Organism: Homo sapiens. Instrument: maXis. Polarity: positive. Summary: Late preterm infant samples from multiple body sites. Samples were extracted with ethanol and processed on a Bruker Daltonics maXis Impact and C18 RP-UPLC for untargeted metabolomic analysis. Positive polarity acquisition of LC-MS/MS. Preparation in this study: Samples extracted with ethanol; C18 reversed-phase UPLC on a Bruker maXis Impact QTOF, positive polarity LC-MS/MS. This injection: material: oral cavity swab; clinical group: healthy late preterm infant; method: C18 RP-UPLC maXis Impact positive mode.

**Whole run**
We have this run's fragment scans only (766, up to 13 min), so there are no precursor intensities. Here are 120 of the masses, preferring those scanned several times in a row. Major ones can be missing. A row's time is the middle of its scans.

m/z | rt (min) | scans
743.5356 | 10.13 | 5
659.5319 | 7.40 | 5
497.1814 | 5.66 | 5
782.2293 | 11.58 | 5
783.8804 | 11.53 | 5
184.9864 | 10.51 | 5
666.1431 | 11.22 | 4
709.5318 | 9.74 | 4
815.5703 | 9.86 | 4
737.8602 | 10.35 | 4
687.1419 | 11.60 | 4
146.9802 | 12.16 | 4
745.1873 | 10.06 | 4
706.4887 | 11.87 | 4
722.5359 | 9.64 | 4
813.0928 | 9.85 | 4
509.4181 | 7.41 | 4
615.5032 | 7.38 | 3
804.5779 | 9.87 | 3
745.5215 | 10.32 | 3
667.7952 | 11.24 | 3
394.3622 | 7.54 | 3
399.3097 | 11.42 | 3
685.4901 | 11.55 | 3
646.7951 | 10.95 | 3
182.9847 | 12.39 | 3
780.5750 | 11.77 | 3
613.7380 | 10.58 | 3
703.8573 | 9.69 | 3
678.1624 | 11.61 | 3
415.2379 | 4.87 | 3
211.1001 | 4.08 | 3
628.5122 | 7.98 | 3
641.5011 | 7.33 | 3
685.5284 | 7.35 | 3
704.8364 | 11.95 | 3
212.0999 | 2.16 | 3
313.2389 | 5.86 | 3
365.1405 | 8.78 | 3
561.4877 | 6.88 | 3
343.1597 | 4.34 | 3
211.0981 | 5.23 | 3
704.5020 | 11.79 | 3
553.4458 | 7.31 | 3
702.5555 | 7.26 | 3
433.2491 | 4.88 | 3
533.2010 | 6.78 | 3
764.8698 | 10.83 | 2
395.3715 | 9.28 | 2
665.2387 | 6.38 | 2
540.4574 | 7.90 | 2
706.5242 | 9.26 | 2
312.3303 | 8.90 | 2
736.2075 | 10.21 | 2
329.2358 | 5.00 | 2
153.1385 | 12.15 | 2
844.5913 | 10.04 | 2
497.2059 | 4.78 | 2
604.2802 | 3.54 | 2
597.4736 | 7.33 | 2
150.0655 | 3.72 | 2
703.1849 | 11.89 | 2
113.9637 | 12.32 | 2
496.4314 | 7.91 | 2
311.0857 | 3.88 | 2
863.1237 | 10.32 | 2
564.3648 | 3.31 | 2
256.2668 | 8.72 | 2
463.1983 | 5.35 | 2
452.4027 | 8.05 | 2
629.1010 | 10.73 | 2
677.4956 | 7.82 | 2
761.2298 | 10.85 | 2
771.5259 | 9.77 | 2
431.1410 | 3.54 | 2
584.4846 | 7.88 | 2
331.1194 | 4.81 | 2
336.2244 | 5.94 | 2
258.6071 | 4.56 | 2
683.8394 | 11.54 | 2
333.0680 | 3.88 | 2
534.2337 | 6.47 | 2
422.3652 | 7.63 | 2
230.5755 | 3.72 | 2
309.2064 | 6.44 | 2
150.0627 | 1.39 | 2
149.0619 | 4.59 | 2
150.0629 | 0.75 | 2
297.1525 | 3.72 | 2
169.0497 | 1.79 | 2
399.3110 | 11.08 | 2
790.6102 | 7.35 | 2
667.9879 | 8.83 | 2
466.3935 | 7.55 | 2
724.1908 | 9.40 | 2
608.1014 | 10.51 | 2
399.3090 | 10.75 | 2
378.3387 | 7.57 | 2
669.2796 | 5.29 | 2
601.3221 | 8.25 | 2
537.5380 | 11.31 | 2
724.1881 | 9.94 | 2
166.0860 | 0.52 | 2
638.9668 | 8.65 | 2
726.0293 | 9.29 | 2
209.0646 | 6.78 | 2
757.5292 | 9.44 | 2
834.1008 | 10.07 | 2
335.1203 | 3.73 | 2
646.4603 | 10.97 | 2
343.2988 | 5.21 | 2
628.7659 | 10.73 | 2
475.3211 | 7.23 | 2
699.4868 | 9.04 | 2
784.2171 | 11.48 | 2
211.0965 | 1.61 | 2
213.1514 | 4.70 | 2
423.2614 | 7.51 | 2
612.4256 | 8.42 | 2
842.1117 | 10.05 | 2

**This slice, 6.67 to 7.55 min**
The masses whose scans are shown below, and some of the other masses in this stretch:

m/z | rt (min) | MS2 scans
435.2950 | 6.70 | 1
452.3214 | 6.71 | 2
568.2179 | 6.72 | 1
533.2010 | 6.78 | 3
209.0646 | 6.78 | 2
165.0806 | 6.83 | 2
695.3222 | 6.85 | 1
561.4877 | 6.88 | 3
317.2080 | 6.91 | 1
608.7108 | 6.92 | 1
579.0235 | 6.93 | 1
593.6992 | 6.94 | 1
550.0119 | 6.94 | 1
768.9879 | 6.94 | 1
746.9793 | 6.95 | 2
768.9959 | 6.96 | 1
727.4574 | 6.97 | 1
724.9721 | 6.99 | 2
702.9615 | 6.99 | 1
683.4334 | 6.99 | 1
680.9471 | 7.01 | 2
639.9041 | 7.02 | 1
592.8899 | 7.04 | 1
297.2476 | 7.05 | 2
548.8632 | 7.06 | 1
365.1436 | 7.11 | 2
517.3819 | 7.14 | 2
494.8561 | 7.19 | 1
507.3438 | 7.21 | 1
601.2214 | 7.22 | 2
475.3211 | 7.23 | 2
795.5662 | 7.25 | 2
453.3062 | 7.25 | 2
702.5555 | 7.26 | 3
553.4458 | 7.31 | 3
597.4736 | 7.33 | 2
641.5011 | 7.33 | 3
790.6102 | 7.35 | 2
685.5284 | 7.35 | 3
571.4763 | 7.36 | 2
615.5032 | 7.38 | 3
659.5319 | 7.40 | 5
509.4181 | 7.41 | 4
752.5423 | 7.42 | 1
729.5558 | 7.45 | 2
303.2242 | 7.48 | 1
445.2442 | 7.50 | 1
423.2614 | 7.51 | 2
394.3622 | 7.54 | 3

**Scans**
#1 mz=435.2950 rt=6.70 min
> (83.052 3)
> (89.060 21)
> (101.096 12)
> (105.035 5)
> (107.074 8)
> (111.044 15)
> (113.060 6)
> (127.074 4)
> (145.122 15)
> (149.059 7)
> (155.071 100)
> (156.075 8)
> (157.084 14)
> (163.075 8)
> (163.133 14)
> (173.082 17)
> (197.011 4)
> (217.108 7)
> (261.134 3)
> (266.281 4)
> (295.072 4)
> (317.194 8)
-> Level 3: C22H42O8 | [M+H]+ | Bis[2-(2-butoxyethoxy)ethyl] hexandioate or isomer | CCCCOCCOCCOC(=O)CCCCC(=O)OCCOCCOCCCC.
Peak assignments:
  89.060 C4H9O2+
  101.096 C6H13O+
  111.044 C6H7O2+
  113.060 C6H9O2+
  145.122 C8H17O2+
  155.071 C8H11O3+
  163.133 C8H19O3+
  173.082 C8H13O4+
  217.108 C10H17O5+
  261.134 C12H21O6+ (loss of C10H22O2)
  317.194 C16H29O6+ (loss of C6H14O2)

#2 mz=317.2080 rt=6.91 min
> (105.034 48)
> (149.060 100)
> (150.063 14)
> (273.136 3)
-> Tentatively the lipid FA 18:3;O (C18H30O3, [M+Na]+). This ion alone may not settle the call.
Peak assignments:
  105.034 C7H5O+
  149.060 C9H9O2+

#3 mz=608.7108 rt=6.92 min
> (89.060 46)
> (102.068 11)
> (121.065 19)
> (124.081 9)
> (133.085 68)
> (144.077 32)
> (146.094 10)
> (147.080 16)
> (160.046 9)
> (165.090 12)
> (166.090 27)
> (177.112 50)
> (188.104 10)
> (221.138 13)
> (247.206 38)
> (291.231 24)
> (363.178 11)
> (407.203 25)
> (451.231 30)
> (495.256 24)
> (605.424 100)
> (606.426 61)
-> Small ions: 89.060 C4H9O2+. Possible markers: 89.060 (polyethylene glycol unit).

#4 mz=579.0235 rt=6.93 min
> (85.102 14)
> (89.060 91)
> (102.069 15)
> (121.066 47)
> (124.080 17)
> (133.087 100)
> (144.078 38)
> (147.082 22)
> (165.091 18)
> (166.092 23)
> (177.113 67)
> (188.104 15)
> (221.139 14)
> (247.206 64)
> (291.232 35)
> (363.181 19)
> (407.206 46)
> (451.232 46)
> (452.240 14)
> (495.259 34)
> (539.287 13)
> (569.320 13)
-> Small ions: 89.060 C4H9O2+, 85.102 C6H13+. Possible markers: 89.060 (polyethylene glycol unit).

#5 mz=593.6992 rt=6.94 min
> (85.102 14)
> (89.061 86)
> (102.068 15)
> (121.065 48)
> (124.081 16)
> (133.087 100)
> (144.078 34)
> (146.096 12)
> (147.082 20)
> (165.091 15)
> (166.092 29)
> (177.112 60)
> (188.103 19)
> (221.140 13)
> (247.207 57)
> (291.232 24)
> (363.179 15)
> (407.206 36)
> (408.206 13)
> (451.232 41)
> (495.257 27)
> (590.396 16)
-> Small ions: 89.061 C4H9O2+, 85.102 C6H13+. Possible markers: 89.061 (polyethylene glycol unit).

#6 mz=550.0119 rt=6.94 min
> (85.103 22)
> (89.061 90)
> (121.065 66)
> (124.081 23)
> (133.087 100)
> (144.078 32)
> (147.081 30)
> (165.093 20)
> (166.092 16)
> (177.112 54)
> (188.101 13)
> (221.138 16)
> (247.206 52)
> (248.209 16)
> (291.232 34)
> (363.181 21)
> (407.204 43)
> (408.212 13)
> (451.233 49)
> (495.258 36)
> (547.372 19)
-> Small ions: 89.061 C4H9O2+, 85.103 C6H13+. Possible markers: 89.061 (polyethylene glycol unit).

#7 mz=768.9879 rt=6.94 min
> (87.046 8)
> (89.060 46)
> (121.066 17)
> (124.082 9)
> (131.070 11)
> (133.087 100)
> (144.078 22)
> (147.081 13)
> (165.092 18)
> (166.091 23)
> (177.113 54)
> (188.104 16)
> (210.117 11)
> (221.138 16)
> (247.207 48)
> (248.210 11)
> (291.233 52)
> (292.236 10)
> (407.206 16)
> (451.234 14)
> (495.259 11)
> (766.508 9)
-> Small ions: 89.060 C4H9O2+, 87.046 C4H7O2+. Possible markers: 89.060 (polyethylene glycol unit).

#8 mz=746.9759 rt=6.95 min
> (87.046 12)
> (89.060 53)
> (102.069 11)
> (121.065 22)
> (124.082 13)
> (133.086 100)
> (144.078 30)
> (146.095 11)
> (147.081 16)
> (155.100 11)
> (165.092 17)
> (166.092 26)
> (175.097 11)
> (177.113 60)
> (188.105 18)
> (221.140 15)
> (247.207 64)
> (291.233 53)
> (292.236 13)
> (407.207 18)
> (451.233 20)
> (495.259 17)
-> Small ions: 89.060 C4H9O2+, 87.046 C4H7O2+. Possible markers: 89.060 (polyethylene glycol unit).

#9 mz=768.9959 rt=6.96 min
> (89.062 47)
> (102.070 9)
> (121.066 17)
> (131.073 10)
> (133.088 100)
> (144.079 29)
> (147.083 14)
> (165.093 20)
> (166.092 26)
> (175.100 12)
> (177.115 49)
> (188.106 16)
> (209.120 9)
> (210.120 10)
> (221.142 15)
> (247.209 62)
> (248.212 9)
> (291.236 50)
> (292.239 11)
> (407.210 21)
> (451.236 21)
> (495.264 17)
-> Small ions: 89.062 C4H9O2+. Possible markers: 89.062 (polyethylene glycol unit).

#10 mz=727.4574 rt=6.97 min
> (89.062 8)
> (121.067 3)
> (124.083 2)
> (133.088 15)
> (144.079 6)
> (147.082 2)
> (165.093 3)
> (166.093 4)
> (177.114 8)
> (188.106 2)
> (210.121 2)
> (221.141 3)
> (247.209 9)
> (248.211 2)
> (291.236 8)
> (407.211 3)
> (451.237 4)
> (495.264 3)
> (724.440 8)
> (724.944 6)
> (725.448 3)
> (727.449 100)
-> Small ions: 89.062 C4H9O2+. Possible markers: 89.062 (polyethylene glycol unit).

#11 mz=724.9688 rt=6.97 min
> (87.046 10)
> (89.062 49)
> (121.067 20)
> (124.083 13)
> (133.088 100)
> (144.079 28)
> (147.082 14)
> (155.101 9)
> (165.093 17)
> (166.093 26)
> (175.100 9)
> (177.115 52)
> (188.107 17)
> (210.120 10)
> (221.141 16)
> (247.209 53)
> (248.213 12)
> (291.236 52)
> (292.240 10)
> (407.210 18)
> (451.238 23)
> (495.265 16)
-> Small ions: 89.062 C4H9O2+. Possible markers: 89.062 (polyethylene glycol unit).

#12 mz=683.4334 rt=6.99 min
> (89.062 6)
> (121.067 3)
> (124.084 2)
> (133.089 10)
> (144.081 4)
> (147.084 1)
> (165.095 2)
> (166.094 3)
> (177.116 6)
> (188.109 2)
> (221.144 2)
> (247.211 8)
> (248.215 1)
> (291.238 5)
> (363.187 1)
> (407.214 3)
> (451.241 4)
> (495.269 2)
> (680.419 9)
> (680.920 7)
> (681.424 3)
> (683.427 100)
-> Tentative composition C35H64NaO11+. This scan alone may not settle the call.

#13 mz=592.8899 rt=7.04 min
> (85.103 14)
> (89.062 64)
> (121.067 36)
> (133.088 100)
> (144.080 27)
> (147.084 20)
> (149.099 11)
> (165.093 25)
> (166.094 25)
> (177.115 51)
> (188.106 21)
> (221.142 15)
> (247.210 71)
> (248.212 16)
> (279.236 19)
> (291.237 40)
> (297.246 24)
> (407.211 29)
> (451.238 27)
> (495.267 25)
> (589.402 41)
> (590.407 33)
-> Small ions: 85.103 C6H13+.

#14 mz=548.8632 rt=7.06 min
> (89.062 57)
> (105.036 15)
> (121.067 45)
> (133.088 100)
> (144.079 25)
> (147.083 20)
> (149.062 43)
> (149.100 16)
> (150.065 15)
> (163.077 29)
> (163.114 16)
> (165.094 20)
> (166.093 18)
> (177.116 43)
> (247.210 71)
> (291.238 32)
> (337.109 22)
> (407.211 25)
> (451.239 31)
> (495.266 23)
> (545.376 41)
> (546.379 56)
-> No annotation.

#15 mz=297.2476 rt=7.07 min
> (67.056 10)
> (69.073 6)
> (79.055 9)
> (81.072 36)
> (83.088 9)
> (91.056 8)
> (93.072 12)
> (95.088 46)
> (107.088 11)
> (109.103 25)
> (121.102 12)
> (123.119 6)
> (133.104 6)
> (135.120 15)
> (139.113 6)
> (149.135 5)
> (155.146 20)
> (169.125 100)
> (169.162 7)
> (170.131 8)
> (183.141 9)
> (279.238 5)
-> Small ions: 123.119 C9H15+.

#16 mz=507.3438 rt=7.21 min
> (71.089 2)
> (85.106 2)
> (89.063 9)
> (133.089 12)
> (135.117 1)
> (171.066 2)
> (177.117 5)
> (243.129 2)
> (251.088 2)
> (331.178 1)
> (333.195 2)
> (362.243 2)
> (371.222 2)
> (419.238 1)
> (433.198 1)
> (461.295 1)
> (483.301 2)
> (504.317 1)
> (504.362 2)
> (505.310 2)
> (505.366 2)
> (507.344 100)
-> Tentative composition C26H52O7P+. This ion alone may not settle the call.

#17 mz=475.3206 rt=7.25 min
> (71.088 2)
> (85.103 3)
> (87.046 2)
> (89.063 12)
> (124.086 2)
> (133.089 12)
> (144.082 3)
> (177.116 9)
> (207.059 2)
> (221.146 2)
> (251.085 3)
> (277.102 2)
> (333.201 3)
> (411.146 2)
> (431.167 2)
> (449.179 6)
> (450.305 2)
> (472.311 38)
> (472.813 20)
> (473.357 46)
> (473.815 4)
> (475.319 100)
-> Tentative composition C27H43N2O5+. This spectrum alone may not be enough to confirm it.

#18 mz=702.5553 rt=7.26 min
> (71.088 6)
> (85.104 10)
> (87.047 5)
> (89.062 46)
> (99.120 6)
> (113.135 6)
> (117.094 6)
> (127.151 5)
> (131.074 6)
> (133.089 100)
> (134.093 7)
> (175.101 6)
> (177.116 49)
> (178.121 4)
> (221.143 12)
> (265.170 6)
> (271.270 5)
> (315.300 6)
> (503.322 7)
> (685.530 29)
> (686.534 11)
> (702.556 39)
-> Losses from the precursor: NH3 to 685.530. Small ions: 71.088 C5H11+.

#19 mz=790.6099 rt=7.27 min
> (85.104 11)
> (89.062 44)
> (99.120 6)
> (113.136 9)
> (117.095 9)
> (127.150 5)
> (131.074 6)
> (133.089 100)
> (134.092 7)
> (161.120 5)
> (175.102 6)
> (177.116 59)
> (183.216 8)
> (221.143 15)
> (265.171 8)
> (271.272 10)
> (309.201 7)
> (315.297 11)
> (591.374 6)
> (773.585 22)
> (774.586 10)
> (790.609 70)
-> Losses from the precursor: NH3 to 773.585. Small ions: 127.150 C9H19+.

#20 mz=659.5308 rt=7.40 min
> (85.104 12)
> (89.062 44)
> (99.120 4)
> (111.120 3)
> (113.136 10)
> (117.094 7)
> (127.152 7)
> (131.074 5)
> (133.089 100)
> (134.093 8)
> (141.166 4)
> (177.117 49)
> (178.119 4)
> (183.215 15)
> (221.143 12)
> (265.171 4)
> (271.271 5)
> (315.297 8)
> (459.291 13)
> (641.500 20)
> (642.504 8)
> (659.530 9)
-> Tentative composition C39H72NaO6+. This spectrum alone may not be enough to confirm it. Some main peaks are unassigned, so the spectrum may be mixed.

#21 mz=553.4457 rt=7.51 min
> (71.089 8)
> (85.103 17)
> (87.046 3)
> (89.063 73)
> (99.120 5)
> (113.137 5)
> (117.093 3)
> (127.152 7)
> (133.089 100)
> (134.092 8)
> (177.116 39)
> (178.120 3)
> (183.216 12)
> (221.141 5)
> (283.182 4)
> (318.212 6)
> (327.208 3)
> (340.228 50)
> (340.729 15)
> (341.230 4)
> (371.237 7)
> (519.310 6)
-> Tentative composition C28H61N2O8+. This ion alone may not settle the call.
Peak assignments:
  85.103 C6H13+
  371.237 C15H35N2O8+ (loss of C13H26)

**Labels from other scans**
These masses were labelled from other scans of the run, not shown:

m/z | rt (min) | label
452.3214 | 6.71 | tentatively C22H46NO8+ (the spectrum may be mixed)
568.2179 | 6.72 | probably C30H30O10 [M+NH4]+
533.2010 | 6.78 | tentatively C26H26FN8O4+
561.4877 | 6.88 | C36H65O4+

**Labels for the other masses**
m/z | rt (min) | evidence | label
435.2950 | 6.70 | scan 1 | tentatively Bis[2-(2-butoxyethoxy)ethyl] hexandioate or an isomer, C22H42O8 [M+H]+, usually a lab contaminant
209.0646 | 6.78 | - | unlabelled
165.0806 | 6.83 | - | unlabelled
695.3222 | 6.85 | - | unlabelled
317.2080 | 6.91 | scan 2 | tentatively FA 18:3;O, C18H30O3 [M+Na]+
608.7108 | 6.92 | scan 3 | unlabelled
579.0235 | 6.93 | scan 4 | unlabelled
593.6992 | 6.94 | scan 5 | unlabelled
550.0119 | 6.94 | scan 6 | unlabelled
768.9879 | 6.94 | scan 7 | unlabelled
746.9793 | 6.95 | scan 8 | unlabelled
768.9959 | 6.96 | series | probably an ethoxylated polymer, one of a series with steps of C2H4O
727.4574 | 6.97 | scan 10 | unlabelled
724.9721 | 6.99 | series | probably an ethoxylated polymer, one of a series with steps of C2H4O
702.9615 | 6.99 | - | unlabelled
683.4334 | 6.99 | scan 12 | tentatively C35H64NaO11+
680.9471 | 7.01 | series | probably an ethoxylated polymer, one of a series with steps of C2H4O
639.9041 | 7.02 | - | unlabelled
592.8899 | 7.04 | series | probably an ethoxylated polymer, one of a series with steps of C2H4O
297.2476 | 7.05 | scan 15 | unlabelled
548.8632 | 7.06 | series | probably an ethoxylated polymer, one of a series with steps of C2H4O
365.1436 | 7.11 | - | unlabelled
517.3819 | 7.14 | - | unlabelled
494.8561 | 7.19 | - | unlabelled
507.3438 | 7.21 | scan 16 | tentatively C26H52O7P+
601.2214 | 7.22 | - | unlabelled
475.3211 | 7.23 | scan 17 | tentatively C27H43N2O5+
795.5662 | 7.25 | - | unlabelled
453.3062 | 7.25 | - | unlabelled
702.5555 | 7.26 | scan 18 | unlabelled
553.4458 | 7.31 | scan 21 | tentatively C28H61N2O8+
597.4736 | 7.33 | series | probably an ethoxylated polymer, one of a series with steps of C2H4O
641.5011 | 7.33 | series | probably an ethoxylated polymer, one of a series with steps of C2H4O
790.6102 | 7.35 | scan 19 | unlabelled
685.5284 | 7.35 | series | probably an ethoxylated polymer, one of a series with steps of C2H4O
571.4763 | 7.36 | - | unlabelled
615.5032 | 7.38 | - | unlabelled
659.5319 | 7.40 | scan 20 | tentatively C39H72NaO6+ (the spectrum may be mixed)
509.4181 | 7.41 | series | probably an ethoxylated polymer, one of a series with steps of C2H4O
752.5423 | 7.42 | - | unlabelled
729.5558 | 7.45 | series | probably an ethoxylated polymer, one of a series with steps of C2H4O
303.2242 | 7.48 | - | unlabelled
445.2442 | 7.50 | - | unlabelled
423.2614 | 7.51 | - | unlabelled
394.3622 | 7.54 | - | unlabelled